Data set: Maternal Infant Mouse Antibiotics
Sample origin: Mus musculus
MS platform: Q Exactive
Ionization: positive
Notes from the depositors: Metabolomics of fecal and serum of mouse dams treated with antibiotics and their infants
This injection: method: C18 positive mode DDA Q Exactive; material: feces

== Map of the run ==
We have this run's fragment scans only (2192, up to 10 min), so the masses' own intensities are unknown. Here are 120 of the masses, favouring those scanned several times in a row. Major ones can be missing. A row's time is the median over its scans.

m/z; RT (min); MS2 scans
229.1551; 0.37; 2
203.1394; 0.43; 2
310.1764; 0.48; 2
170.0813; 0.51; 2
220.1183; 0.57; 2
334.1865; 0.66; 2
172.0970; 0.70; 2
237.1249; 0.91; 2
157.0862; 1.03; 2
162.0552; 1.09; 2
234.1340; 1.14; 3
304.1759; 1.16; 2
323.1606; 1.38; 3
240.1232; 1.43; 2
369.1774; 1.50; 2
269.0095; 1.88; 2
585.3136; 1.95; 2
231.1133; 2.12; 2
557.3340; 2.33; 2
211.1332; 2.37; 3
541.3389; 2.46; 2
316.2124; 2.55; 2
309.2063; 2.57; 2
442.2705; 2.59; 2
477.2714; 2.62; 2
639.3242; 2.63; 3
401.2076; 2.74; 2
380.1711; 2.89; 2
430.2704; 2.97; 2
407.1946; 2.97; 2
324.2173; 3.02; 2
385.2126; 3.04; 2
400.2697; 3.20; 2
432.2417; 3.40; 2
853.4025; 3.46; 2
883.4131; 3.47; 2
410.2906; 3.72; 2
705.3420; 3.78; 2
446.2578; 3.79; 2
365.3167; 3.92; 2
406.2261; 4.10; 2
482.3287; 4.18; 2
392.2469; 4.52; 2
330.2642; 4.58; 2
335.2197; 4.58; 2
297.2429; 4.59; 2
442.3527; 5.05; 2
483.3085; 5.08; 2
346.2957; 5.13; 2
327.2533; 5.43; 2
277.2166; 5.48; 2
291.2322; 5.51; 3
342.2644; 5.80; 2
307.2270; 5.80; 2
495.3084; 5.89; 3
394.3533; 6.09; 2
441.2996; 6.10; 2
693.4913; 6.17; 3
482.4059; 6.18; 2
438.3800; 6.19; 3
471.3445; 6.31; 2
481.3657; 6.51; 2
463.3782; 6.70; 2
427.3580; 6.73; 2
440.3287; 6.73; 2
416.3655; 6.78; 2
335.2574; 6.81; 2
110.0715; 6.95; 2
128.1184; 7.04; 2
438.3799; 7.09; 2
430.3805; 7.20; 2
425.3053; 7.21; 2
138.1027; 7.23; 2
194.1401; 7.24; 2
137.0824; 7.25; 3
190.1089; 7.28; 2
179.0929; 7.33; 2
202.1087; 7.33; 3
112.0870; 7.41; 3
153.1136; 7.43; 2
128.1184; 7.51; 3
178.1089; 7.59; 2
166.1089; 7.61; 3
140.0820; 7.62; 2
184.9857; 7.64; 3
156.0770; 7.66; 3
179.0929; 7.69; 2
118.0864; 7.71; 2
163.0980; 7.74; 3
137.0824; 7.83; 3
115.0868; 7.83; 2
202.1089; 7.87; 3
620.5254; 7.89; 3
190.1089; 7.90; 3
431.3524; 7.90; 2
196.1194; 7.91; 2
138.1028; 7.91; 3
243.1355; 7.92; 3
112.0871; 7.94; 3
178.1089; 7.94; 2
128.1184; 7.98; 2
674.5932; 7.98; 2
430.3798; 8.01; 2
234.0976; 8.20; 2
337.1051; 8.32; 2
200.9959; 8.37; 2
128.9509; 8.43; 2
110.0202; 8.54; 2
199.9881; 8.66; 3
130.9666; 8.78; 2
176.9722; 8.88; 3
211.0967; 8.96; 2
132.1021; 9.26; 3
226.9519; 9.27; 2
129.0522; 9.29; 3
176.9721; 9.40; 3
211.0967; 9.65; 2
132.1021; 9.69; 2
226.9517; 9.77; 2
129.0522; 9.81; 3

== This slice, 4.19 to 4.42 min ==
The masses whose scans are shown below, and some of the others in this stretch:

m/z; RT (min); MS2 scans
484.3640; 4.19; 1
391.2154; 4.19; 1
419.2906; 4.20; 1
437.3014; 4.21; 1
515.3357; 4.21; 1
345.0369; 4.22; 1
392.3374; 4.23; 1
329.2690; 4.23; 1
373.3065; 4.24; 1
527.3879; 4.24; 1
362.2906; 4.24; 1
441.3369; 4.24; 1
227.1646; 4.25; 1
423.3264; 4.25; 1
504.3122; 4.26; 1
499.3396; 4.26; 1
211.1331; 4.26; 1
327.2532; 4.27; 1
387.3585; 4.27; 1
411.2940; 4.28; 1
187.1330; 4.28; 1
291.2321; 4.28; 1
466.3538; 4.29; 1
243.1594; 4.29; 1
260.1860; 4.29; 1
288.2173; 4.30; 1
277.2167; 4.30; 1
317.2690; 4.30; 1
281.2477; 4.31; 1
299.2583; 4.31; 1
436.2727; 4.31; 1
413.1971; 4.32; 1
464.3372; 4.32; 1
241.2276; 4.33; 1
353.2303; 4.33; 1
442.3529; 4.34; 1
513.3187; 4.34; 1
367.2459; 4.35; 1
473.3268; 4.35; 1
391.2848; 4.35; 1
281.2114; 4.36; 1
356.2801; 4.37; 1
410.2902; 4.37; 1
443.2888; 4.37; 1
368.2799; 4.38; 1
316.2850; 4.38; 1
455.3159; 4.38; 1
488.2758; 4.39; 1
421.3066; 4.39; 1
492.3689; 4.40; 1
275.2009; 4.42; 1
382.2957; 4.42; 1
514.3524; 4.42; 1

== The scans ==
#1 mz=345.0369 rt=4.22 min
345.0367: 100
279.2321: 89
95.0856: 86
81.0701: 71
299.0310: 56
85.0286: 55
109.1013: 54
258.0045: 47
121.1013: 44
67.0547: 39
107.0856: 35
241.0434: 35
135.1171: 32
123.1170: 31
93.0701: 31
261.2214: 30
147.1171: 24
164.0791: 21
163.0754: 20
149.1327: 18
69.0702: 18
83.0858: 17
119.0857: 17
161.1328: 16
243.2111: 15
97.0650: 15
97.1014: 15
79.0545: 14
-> Ion C16H13N2O3S2+, likely [M+H]+ of C16H12N2O3S2; structure open.

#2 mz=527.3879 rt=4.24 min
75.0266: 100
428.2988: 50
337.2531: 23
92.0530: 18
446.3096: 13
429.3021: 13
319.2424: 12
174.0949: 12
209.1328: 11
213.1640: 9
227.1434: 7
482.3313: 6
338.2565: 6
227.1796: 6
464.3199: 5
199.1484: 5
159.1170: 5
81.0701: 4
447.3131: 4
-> Ion C29H55N2O4S+, likely [M+NH4]+ of C29H51NO4S; structure open. Confidence 0.73.
Annotated peaks:
  75.0266 C3H7S+
  81.0701 C6H9+
  92.0530 C3H10NS+
  159.1170 C12H15+
  174.0949 C8H16NOS+
  199.1484 C15H19+
  213.1640 C16H21+
  227.1434 C16H19O+
  227.1796 C17H23+
  319.2424 C16H35N2O2S+
  337.2531 C16H37N2O3S+
  428.2988 C27H42NOS+
  446.3096 C27H44NO2S+
  464.3199 C27H46NO3S+
  482.3313 C27H48NO4S+ (C2H7N lost)

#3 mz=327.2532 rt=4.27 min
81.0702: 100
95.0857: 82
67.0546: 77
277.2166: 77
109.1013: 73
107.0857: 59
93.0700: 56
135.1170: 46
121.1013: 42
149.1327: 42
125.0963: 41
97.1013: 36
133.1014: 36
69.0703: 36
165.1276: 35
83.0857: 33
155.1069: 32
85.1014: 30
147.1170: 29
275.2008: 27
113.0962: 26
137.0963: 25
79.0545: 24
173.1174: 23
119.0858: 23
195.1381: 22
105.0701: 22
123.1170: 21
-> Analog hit: FA 18:1;O methyl ester | [M+H-H2O]+ | delta +31.9898 | +O2. That gives C19H35O4+. Suggests two more oxygens. The link is tentative.
Annotated peaks:
  67.0546 C5H7+
  69.0703 C5H9+
  79.0545 C6H7+
  81.0702 C6H9+
  83.0857 C6H11+
  85.1014 C6H13+
  93.0700 C7H9+
  95.0857 C7H11+
  97.1013 C7H13+
  105.0701 C8H9+
  107.0857 C8H11+
  109.1013 C8H13+
  119.0858 C9H11+
  123.1170 C9H15+
  125.0963 C8H13O+
  133.1014 C10H13+
  135.1170 C10H15+
  137.0963 C9H13O+
  147.1170 C11H15+
  149.1327 C11H17+
  155.1069 C9H15O2+
  165.1276 C11H17O+
  195.1381 C12H19O2+
  277.2166 C18H29O2+

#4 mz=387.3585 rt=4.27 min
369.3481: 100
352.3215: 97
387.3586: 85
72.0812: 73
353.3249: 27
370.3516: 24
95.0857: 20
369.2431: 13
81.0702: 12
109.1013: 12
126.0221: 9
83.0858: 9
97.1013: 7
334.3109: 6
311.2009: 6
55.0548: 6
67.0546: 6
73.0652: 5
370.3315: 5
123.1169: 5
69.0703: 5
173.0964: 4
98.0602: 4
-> Ion C22H47N2O3+, likely [M+H]+ of C22H46N2O3; structure open. Confidence 0.97.
Candidates for C22H46N2O3 [M+H]+, with the chance of each:
  CCCCCCCCC(O)C(O)CCCCCCCC(=O)NCCCCN (in silico) 0.11
  not listed 0.89
Annotated peaks:
  55.0548 C4H7+
  67.0546 C5H7+
  69.0703 C5H9+
  72.0812 C4H10N+
  73.0652 C4H9O+
  81.0702 C6H9+
  83.0858 C6H11+
  95.0857 C7H11+
  97.1013 C7H13+
  98.0602 C5H8NO+
  109.1013 C8H13+
  123.1169 C9H15+
  334.3109 C22H40NO+ (2 H2O + NH3 lost)
  352.3215 C22H42NO2+ (H2O + NH3 lost)
  369.3481 C22H45N2O2+ (H2O lost)
  370.3315 C22H44NO3+ (NH3 lost)
  387.3586 C22H47N2O3+ precursor

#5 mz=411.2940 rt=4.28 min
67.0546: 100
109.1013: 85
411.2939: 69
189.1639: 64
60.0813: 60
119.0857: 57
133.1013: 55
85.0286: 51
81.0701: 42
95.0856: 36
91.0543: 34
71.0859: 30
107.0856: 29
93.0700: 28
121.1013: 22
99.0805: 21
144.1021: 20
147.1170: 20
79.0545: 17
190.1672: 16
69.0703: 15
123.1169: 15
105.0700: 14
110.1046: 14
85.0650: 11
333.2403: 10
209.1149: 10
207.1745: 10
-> By mass alone: 147.1170 C11H15+, 144.1021 C7H14NO2+, 133.1013 C10H13+, 123.1169 C9H15+, 119.0857 C9H11+, 109.1013 C8H13+, 107.0856 C8H11+, 105.0700 C8H9+, 99.0805 C6H11O+, 95.0856 C7H11+, 93.0700 C7H9+, 91.0543 C7H7+, 85.0650 C5H9O+, 85.0286 C4H5O2+, 81.0701 C6H9+, 79.0545 C6H7+, 71.0859 C5H11+, 69.0703 C5H9+, 67.0546 C5H7+, 60.0813 C3H10N+. Often a marker: 91.0543 (benzyl or tropylium), 85.0286 (the acylcarnitine marker); isomers are possible. No confident formula. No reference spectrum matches.

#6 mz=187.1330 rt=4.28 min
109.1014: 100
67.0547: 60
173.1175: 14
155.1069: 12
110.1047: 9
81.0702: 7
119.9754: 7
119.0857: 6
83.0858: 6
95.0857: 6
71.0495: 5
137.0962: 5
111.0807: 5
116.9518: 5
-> Ion C10H19O3+, likely [M+H]+ of C10H18O3; structure open. Confidence 0.98.
Candidates for C10H18O3 [M+H]+, with the chance of each:
  Methyl 9-oxononanoate, COC(=O)CCCCCCCC=O 0.17
  not listed 0.83
Annotated peaks:
  67.0547 C5H7+
  71.0495 C4H7O+
  81.0702 C6H9+
  83.0858 C6H11+
  95.0857 C7H11+ (C3H8O3 lost)
  109.1014 C8H13+ (C2H6O3 lost)
  111.0807 C7H11O+ (C3H8O2 lost)
  119.0857 C9H11+
  137.0962 C9H13O+
  155.1069 C9H15O2+ (CH4O lost)
  173.1175 C9H17O3+ (CH2 lost)

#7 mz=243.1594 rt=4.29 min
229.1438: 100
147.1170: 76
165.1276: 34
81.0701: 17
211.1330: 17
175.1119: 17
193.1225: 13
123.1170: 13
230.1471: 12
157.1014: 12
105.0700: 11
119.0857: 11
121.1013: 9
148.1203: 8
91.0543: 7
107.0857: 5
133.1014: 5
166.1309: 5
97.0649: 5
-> Tentatively the lipid FA 12:2;O2 methyl ester (C13H22O4, [M+H]+). Confidence 0.54.
Annotated peaks:
  81.0701 C6H9+
  91.0543 C7H7+
  97.0649 C6H9O+
  105.0700 C8H9+
  107.0857 C8H11+
  119.0857 C9H11+
  123.1170 C9H15+
  133.1014 C10H13+
  147.1170 C11H15+
  157.1014 C12H13+
  165.1276 C11H17O+ (C2H6O3 lost)
  175.1119 C12H15O+
  193.1225 C12H17O2+
  211.1330 C12H19O3+ (CH4O lost)
  229.1438 C12H21O4+ (CH2 lost)

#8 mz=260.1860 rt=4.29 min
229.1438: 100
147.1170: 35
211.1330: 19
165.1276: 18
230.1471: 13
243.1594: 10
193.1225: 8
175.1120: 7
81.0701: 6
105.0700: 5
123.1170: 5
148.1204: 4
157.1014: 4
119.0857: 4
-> Appears at about the same time as scan 7, and the two masses fit one molecule, C13H22O4, as [M+H]+ there and [M+NH4]+ here. That would make the ion C13H26NO4+.
Annotated peaks:
  81.0701 C6H9+
  105.0700 C8H9+
  119.0857 C9H11+
  123.1170 C9H15+
  147.1170 C11H15+
  157.1014 C12H13+
  165.1276 C11H17O+
  175.1120 C12H15O+
  193.1225 C12H17O2+
  211.1330 C12H19O3+
  229.1438 C12H21O4+ (CH5N lost)
  243.1594 C13H23O4+ (NH3 lost)

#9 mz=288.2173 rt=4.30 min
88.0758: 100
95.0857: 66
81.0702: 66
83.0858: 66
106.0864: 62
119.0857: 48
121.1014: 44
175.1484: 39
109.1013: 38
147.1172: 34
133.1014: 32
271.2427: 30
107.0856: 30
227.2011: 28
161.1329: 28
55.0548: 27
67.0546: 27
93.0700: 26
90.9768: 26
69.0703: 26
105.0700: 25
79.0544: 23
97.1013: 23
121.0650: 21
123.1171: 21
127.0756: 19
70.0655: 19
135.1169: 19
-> Composition C15H30NO4+; not identified further. Confidence 0.99.
Annotated peaks:
  55.0548 C4H7+
  67.0546 C5H7+
  69.0703 C5H9+
  79.0544 C6H7+
  81.0702 C6H9+
  83.0858 C6H11+
  93.0700 C7H9+
  95.0857 C7H11+
  97.1013 C7H13+
  105.0700 C8H9+
  107.0856 C8H11+
  109.1013 C8H13+
  119.0857 C9H11+
  121.0650 C8H9O+
  123.1171 C9H15+
  127.0756 C7H11O2+
  133.1014 C10H13+
  135.1169 C10H15+
  147.1172 C11H15+
  161.1329 C12H17+
  175.1484 C13H19+
  227.2011 C14H27O2+ (CH3NO2 lost)

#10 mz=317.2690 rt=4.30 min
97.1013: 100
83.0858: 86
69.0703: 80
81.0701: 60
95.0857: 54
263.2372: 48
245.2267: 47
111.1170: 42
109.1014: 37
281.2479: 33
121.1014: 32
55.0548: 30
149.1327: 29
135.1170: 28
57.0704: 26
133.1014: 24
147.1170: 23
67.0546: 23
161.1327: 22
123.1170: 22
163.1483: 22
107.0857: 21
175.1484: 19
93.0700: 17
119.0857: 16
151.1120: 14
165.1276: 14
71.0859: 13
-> Likely 9,10-Dihydroxystearic acid, CCCCCCCCC(O)C(O)CCCCCCCC(=O)O or a close isomer (C18H36O4, [M+H]+). Confidence 0.84.
Annotated peaks:
  55.0548 C4H7+
  57.0704 C4H9+
  67.0546 C5H7+
  69.0703 C5H9+
  71.0859 C5H11+
  81.0701 C6H9+
  83.0858 C6H11+
  93.0700 C7H9+
  95.0857 C7H11+
  97.1013 C7H13+
  107.0857 C8H11+
  109.1014 C8H13+
  111.1170 C8H15+
  119.0857 C9H11+
  123.1170 C9H15+
  133.1014 C10H13+
  135.1170 C10H15+
  147.1170 C11H15+
  149.1327 C11H17+
  151.1120 C10H15O+
  161.1327 C12H17+
  163.1483 C12H19+
  165.1276 C11H17O+
  245.2267 C18H29+
  263.2372 C18H31O+ (3 H2O lost)
  281.2479 C18H33O2+ (2 H2O lost)

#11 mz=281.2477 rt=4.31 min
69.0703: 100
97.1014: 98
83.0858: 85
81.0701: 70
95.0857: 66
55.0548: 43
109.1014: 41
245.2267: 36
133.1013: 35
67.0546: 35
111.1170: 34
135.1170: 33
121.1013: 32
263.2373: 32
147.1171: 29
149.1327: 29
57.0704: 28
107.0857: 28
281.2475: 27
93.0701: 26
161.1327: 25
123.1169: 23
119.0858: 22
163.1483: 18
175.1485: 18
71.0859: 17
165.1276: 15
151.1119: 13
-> Elutes with scan 10, and the two masses fit one molecule, C18H36O4, as [M+H]+ there and [M+H-2H2O]+ here. The ion is then C18H33O2+.
Annotated peaks:
  55.0548 C4H7+
  57.0704 C4H9+
  67.0546 C5H7+
  69.0703 C5H9+
  71.0859 C5H11+
  81.0701 C6H9+
  83.0858 C6H11+
  93.0701 C7H9+
  95.0857 C7H11+
  97.1014 C7H13+
  107.0857 C8H11+
  109.1014 C8H13+
  111.1170 C8H15+
  119.0858 C9H11+
  123.1169 C9H15+
  133.1013 C10H13+
  135.1170 C10H15+
  147.1171 C11H15+
  149.1327 C11H17+
  151.1119 C10H15O+
  163.1483 C12H19+
  165.1276 C11H17O+
  245.2267 C18H29+ (2 H2O lost)
  263.2373 C18H31O+ (H2O lost)
  281.2475 C18H33O2+ precursor

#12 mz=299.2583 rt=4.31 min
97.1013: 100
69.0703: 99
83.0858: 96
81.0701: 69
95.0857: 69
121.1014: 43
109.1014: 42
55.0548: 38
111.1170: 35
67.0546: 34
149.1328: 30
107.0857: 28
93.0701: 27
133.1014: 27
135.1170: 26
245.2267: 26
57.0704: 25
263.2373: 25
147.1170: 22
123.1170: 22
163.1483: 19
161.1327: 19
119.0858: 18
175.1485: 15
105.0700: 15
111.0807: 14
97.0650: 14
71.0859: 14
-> Elutes with scan 10, and together they fit one molecule, C18H36O4, as [M+H]+ there and [M+H-H2O]+ here. So this ion is probably C18H35O3+.
Annotated peaks:
  55.0548 C4H7+
  57.0704 C4H9+
  67.0546 C5H7+
  69.0703 C5H9+
  71.0859 C5H11+
  81.0701 C6H9+
  83.0858 C6H11+
  93.0701 C7H9+
  95.0857 C7H11+
  97.0650 C6H9O+
  97.1013 C7H13+
  105.0700 C8H9+
  107.0857 C8H11+
  109.1014 C8H13+
  111.0807 C7H11O+
  111.1170 C8H15+
  119.0858 C9H11+
  123.1170 C9H15+
  133.1014 C10H13+
  135.1170 C10H15+
  147.1170 C11H15+
  149.1328 C11H17+
  161.1327 C12H17+
  163.1483 C12H19+
  245.2267 C18H29+ (3 H2O lost)
  263.2373 C18H31O+ (2 H2O lost)

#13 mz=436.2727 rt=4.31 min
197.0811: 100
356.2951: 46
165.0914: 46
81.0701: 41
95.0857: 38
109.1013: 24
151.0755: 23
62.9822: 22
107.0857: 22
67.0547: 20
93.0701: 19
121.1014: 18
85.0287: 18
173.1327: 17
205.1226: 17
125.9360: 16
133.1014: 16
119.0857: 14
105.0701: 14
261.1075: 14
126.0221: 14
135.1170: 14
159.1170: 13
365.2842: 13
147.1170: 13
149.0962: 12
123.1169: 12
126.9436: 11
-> By mass alone: 173.1327 C13H17+, 165.0914 C10H13O2+, 159.1170 C12H15+, 151.0755 C9H11O2+, 149.0962 C10H13O+, 147.1170 C11H15+, 135.1170 C10H15+, 133.1014 C10H13+, 123.1169 C9H15+, 119.0857 C9H11+, 109.1013 C8H13+, 107.0857 C8H11+, 105.0701 C8H9+, 95.0857 C7H11+, 93.0701 C7H9+, 85.0287 C4H5O2+, 81.0701 C6H9+, 67.0547 C5H7+. No confident formula. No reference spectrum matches.

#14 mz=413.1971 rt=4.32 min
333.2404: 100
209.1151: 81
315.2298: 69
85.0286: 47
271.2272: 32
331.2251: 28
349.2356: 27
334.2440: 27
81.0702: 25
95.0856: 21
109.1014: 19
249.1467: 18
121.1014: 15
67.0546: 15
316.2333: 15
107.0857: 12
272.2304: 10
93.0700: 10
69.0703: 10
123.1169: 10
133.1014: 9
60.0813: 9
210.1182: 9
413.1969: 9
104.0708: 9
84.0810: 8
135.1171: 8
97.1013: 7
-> Ion C19H34NaO6S+, likely [M+Na]+ of C19H34O6S; structure open. Confidence 0.92.
Annotated peaks:
  67.0546 C5H7+
  69.0703 C5H9+
  81.0702 C6H9+
  85.0286 C4H5O2+
  93.0700 C7H9+
  95.0856 C7H11+
  97.1013 C7H13+
  107.0857 C8H11+
  109.1014 C8H13+
  123.1169 C9H15+
  133.1014 C10H13+
  135.1171 C10H15+
  209.1151 C10H18NaO3+
  249.1467 C13H22NaO3+
  271.2272 C16H31O3+
  315.2298 C19H32NaO2+ (H2O4S lost)
  331.2251 C19H32NaO3+ (H2O3S lost)
  333.2404 C19H34NaO3+ (SO3 lost)
  349.2356 C19H34NaO4+ (O2S lost)
  413.1969 C19H34NaO6S+ precursor

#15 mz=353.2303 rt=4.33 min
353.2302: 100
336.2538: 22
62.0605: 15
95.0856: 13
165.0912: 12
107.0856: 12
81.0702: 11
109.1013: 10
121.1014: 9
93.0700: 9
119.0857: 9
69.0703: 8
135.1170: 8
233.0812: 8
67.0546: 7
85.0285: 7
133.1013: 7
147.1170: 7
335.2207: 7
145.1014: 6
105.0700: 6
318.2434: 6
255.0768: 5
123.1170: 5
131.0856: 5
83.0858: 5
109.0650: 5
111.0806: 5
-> Ion C18H34NaO5+, likely [M+Na]+ of C18H34O5; structure open. A better scan would help confirm this. Confidence 0.71.
Annotated peaks:
  67.0546 C5H7+
  69.0703 C5H9+
  81.0702 C6H9+
  83.0858 C6H11+
  85.0285 C4H5O2+
  93.0700 C7H9+
  95.0856 C7H11+
  105.0700 C8H9+
  107.0856 C8H11+
  109.0650 C7H9O+
  109.1013 C8H13+
  111.0806 C7H11O+
  119.0857 C9H11+
  123.1170 C9H15+
  131.0856 C10H11+
  133.1013 C10H13+
  135.1170 C10H15+
  145.1014 C11H13+
  147.1170 C11H15+
  165.0912 C10H13O2+
  335.2207 C18H32NaO4+ (H2O lost)
  353.2302 C18H34NaO5+ precursor

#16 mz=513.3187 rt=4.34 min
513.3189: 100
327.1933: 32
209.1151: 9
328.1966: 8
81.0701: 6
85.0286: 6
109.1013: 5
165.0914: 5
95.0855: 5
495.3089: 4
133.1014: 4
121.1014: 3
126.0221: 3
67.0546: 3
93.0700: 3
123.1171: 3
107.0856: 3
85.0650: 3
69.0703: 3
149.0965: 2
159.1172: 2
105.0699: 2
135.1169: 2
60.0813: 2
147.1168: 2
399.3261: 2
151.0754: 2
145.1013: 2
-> Ion C29H46NaO6+, likely [M+Na]+ of C29H46O6; structure open. Confidence 0.91.
Annotated peaks:
  67.0546 C5H7+
  69.0703 C5H9+
  81.0701 C6H9+
  85.0286 C4H5O2+
  85.0650 C5H9O+
  93.0700 C7H9+
  95.0855 C7H11+
  105.0699 C8H9+
  107.0856 C8H11+
  109.1013 C8H13+
  123.1171 C9H15+
  133.1014 C10H13+
  135.1169 C10H15+
  145.1013 C11H13+
  147.1168 C11H15+
  149.0965 C10H13O+
  151.0754 C9H11O2+
  159.1172 C12H15+
  165.0914 C10H13O2+
  209.1151 C10H18NaO3+
  327.1933 C19H28NaO3+
  399.3261 C27H43O2+
  495.3089 C29H44NaO5+ (H2O lost)
  513.3189 C29H46NaO6+ precursor

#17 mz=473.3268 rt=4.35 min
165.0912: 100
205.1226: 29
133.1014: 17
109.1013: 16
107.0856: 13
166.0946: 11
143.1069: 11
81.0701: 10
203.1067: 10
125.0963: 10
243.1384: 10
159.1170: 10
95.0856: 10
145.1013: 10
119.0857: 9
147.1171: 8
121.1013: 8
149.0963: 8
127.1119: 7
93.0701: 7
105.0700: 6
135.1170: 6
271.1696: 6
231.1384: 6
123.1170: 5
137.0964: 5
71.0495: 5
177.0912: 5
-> Composition C29H45O5+; not identified further. Confidence 1.00.
Annotated peaks:
  71.0495 C4H7O+
  81.0701 C6H9+
  93.0701 C7H9+
  95.0856 C7H11+
  105.0700 C8H9+
  107.0856 C8H11+
  109.1013 C8H13+
  119.0857 C9H11+
  123.1170 C9H15+
  125.0963 C8H13O+
  127.1119 C8H15O+
  133.1014 C10H13+
  135.1170 C10H15+
  137.0964 C9H13O+
  143.1069 C8H15O2+
  145.1013 C11H13+
  147.1171 C11H15+
  149.0963 C10H13O+
  159.1170 C12H15+
  165.0912 C10H13O2+
  177.0912 C11H13O2+
  203.1067 C13H15O2+
  205.1226 C13H17O2+
  231.1384 C15H19O2+
  243.1384 C16H19O2+
  271.1696 C18H23O2+

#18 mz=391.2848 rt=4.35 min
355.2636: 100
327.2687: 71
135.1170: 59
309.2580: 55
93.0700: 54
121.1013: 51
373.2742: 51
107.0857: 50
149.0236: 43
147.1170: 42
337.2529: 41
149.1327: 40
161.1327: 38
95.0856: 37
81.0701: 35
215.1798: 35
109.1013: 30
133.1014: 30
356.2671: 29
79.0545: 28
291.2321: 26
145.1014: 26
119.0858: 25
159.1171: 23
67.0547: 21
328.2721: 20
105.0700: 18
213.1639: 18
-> Tentative: 12-Ketolithocholic acid (C24H38O4, [M+H]+), C1CC(C(C)CCC(=O)O)C2(C)C(=O)CC3C(CCC4CC(O)CCC43C)C12, or a close isomer.
Annotated peaks:
  67.0547 C5H7+
  81.0701 C6H9+
  93.0700 C7H9+
  95.0856 C7H11+
  105.0700 C8H9+
  107.0857 C8H11+
  109.1013 C8H13+
  119.0858 C9H11+
  133.1014 C10H13+
  135.1170 C10H15+
  145.1014 C11H13+
  147.1170 C11H15+
  149.1327 C11H17+
  159.1171 C12H15+
  161.1327 C12H17+
  213.1639 C16H21+
  215.1798 C16H23+
  309.2580 C23H33+
  327.2687 C23H35O+ (CH2O2 + H2O lost)
  337.2529 C24H33O+ (3 H2O lost)
  355.2636 C24H35O2+ (2 H2O lost)
  373.2742 C24H37O3+ (H2O lost)

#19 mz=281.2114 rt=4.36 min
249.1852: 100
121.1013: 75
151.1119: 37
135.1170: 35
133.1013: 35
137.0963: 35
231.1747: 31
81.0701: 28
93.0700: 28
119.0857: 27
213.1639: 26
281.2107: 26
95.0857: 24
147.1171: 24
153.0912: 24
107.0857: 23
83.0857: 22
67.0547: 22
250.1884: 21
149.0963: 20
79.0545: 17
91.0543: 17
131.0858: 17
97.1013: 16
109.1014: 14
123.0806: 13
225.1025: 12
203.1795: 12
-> Composition C17H29O3+; not identified further. Confidence 1.00.
Annotated peaks:
  67.0547 C5H7+
  79.0545 C6H7+
  81.0701 C6H9+
  83.0857 C6H11+
  91.0543 C7H7+
  93.0700 C7H9+
  95.0857 C7H11+
  97.1013 C7H13+
  107.0857 C8H11+
  109.1014 C8H13+
  119.0857 C9H11+
  123.0806 C8H11O+
  131.0858 C10H11+
  133.1013 C10H13+
  135.1170 C10H15+
  137.0963 C9H13O+
  147.1171 C11H15+
  149.0963 C10H13O+
  151.1119 C10H15O+
  153.0912 C9H13O2+
  203.1795 C15H23+ (C2H6O3 lost)
  213.1639 C16H21+
  231.1747 C16H23O+
  249.1852 C16H25O2+ (CH4O lost)
  281.2107 C17H29O3+ precursor

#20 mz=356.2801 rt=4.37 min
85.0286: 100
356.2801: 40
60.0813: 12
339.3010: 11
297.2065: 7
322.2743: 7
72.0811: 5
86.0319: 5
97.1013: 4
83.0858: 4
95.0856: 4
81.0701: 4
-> CAR 13:1, C20H37NO4, [M+H]+; acylcarnitine by its class-specific fragments.
Annotated peaks:
  60.0813 C3H10N+
  72.0811 C4H10N+
  81.0701 C6H9+
  83.0858 C6H11+
  85.0286 C4H5O2+
  95.0856 C7H11+
  97.1013 C7H13+
  297.2065 C17H29O4+ (C3H9N lost)
  356.2801 C20H38NO4+ precursor

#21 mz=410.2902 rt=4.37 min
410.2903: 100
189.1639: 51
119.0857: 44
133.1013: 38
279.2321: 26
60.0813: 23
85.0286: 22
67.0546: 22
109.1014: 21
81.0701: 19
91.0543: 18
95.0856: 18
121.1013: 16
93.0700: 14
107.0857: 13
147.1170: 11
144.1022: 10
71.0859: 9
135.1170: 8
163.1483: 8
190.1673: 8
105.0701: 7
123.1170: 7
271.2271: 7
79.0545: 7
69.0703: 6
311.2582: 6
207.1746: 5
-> acylcarnitine; CAR 16:3;O; C23H39NO5; [M+H]+.
Annotated peaks:
  60.0813 C3H10N+
  67.0546 C5H7+
  69.0703 C5H9+
  71.0859 C5H11+
  79.0545 C6H7+
  81.0701 C6H9+
  85.0286 C4H5O2+
  91.0543 C7H7+
  93.0700 C7H9+
  95.0856 C7H11+
  105.0701 C8H9+
  107.0857 C8H11+
  109.1014 C8H13+
  119.0857 C9H11+
  123.1170 C9H15+
  133.1013 C10H13+
  135.1170 C10H15+
  144.1022 C7H14NO2+
  147.1170 C11H15+
  163.1483 C12H19+
  189.1639 C14H21+
  207.1746 C14H23O+
  271.2271 C16H31O3+
  279.2321 C18H31O2+
  311.2582 C19H35O3+ (C4H5NO2 lost)
  410.2903 C23H40NO5+ precursor

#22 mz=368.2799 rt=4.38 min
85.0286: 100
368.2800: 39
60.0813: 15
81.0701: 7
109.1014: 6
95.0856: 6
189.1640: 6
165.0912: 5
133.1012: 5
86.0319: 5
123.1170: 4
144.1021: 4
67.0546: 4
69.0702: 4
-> Composition C21H38NO4+; not identified further. Confidence 1.00.
Annotated peaks:
  60.0813 C3H10N+
  67.0546 C5H7+
  69.0702 C5H9+
  81.0701 C6H9+
  85.0286 C4H5O2+
  95.0856 C7H11+
  109.1014 C8H13+
  123.1170 C9H15+
  133.1012 C10H13+
  144.1021 C7H14NO2+
  165.0912 C10H13O2+
  189.1640 C14H21+
  368.2800 C21H38NO4+ precursor

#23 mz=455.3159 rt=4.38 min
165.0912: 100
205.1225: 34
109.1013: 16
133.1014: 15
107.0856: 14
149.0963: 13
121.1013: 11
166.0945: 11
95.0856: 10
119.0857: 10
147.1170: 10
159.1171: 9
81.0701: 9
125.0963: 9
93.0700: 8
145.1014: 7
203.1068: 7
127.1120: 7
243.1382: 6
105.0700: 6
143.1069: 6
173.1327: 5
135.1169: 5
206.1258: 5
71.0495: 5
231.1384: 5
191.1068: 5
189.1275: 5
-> [M+H]+ of C29H42O4; a weak lead is 13'-carboxy-alpha-tocotrienol, CC(=CCCC(C)=CCCC1(C)CCc2c(C)c(O)c(C)c(C)c2O1)CCC=C(C)C(=O)O or something close to it. Confidence 0.51.
Candidates for C29H42O4 [M+H]+, with the chance of each:
  13'-carboxy-alpha-tocotrienol, CC(=CCCC(C)=CCCC1(C)CCc2c(C)c(O)c(C)c(C)c2O1)CCC=C(C)C(=O)O 0.19
  CC(=CCCC1(C)CCc2cc(O)c(C)c(C)c2O1)CCC=C(C)CC(C)C=C(C)C(=O)O 0.07
  not listed 0.74
Annotated peaks:
  71.0495 C4H7O+
  81.0701 C6H9+
  93.0700 C7H9+
  95.0856 C7H11+
  105.0700 C8H9+
  107.0856 C8H11+
  109.1013 C8H13+
  119.0857 C9H11+
  125.0963 C8H13O+
  127.1120 C8H15O+
  133.1014 C10H13+
  135.1169 C10H15+
  143.1069 C8H15O2+
  145.1014 C11H13+
  147.1170 C11H15+
  149.0963 C10H13O+
  159.1171 C12H15+
  165.0912 C10H13O2+
  173.1327 C13H17+
  189.1275 C13H17O+
  191.1068 C12H15O2+
  203.1068 C13H15O2+
  205.1225 C13H17O2+
  231.1384 C15H19O2+
  243.1382 C16H19O2+

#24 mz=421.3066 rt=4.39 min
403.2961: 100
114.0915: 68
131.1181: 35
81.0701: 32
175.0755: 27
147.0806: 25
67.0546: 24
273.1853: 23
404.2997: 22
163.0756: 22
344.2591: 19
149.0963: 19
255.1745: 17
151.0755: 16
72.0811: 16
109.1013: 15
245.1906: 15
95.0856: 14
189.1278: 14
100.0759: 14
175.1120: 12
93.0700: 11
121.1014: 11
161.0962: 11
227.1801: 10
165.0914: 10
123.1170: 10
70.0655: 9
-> Ion C24H41N2O4+, likely [M+H]+ of C24H40N2O4; structure open. Confidence 0.83.
Annotated peaks:
  67.0546 C5H7+
  70.0655 C4H8N+
  72.0811 C4H10N+
  81.0701 C6H9+
  93.0700 C7H9+
  95.0856 C7H11+
  100.0759 C5H10NO+
  109.1013 C8H13+
  114.0915 C6H12NO+
  123.1170 C9H15+
  131.1181 C6H15N2O+
  147.0806 C10H11O+
  149.0963 C10H13O+
  151.0755 C9H11O2+
  161.0962 C11H13O+
  163.0756 C10H11O2+
  165.0914 C10H13O2+
  175.0755 C11H11O2+
  175.1120 C12H15O+
  189.1278 C13H17O+
  227.1801 C17H23+
  245.1906 C17H25O+
  273.1853 C18H25O2+
  344.2591 C22H34NO2+ (C2H7NO2 lost)
  403.2961 C24H39N2O3+ (H2O lost)

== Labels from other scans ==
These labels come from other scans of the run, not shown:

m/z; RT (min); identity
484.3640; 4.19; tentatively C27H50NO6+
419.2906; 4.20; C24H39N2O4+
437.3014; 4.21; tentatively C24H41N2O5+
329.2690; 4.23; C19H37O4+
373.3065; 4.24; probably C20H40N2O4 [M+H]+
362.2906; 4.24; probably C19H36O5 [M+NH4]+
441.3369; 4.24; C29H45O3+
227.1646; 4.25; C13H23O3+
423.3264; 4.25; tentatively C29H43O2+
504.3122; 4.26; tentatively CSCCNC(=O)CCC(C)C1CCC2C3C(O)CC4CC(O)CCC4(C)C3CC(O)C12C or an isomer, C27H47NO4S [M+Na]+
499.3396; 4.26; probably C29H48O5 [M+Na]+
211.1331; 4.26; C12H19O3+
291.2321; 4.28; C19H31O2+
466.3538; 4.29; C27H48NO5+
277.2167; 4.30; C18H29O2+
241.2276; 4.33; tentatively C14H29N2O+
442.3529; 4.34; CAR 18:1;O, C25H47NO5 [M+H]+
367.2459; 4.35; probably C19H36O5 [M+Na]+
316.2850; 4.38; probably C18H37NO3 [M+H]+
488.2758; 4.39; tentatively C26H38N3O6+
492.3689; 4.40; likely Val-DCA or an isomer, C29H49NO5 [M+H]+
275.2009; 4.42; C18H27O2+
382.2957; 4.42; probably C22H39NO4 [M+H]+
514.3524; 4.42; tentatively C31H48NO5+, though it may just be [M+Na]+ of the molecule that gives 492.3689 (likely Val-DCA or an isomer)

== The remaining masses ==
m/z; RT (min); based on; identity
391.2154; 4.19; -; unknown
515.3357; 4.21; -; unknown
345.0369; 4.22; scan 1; probably C16H12N2O3S2 [M+H]+
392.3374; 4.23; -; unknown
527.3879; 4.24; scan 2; probably C29H51NO4S [M+NH4]+
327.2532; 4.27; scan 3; C19H35O4+
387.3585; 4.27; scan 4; probably C22H46N2O3 [M+H]+
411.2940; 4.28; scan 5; unknown
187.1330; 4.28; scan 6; probably C10H18O3 [M+H]+
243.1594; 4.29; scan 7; tentatively FA 12:2;O2 methyl ester, C13H22O4 [M+H]+
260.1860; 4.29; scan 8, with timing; probably [M+NH4]+ of the molecule that gives 243.1594 (tentatively FA 12:2;O2 methyl ester)
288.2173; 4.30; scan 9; C15H30NO4+
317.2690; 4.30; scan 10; likely 9,10-Dihydroxystearic acid or an isomer, C18H36O4 [M+H]+
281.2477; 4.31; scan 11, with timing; probably [M+H-2H2O]+ of the molecule that gives 317.2690 (likely 9,10-Dihydroxystearic acid or an isomer)
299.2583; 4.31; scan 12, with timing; probably [M+H-H2O]+ of the molecule that gives 317.2690 (likely 9,10-Dihydroxystearic acid or an isomer)
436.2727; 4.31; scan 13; unknown
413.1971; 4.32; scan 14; probably C19H34O6S [M+Na]+
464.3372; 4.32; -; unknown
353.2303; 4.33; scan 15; probably C18H34O5 [M+Na]+
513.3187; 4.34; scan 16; probably C29H46O6 [M+Na]+
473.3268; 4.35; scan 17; C29H45O5+
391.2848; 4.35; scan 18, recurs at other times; tentatively 12-Ketolithocholic acid or an isomer, C24H38O4 [M+H]+ (perhaps background, or a peak's tail)
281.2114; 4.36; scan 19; C17H29O3+
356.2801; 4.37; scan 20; CAR 13:1, C20H37NO4 [M+H]+
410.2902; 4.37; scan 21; CAR 16:3;O, C23H39NO5 [M+H]+
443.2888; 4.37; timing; probably [M+Na]+ of the molecule that gives 421.3066 (C24H40N2O4)
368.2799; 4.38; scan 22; C21H38NO4+
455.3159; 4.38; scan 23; tentatively 13'-carboxy-alpha-tocotrienol or an isomer, C29H42O4 [M+H]+
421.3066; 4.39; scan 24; probably C24H40N2O4 [M+H]+

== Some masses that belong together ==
- At 4.29 min, 2 masses probably come from one molecule, tentatively FA 12:2;O2 methyl ester (C13H22O4): 243.1594 [M+H]+ and 260.1860 [M+NH4]+.
- At 4.30 min, 3 masses probably come from one molecule, likely 9,10-Dihydroxystearic acid or an isomer (C18H36O4): 317.2690 [M+H]+, 299.2583 [M+H-H2O]+ and 281.2477 [M+H-2H2O]+.
- At 4.39 min, 2 masses probably come from one molecule, C24H40N2O4: 421.3066 [M+H]+ and 443.2888 [M+Na]+.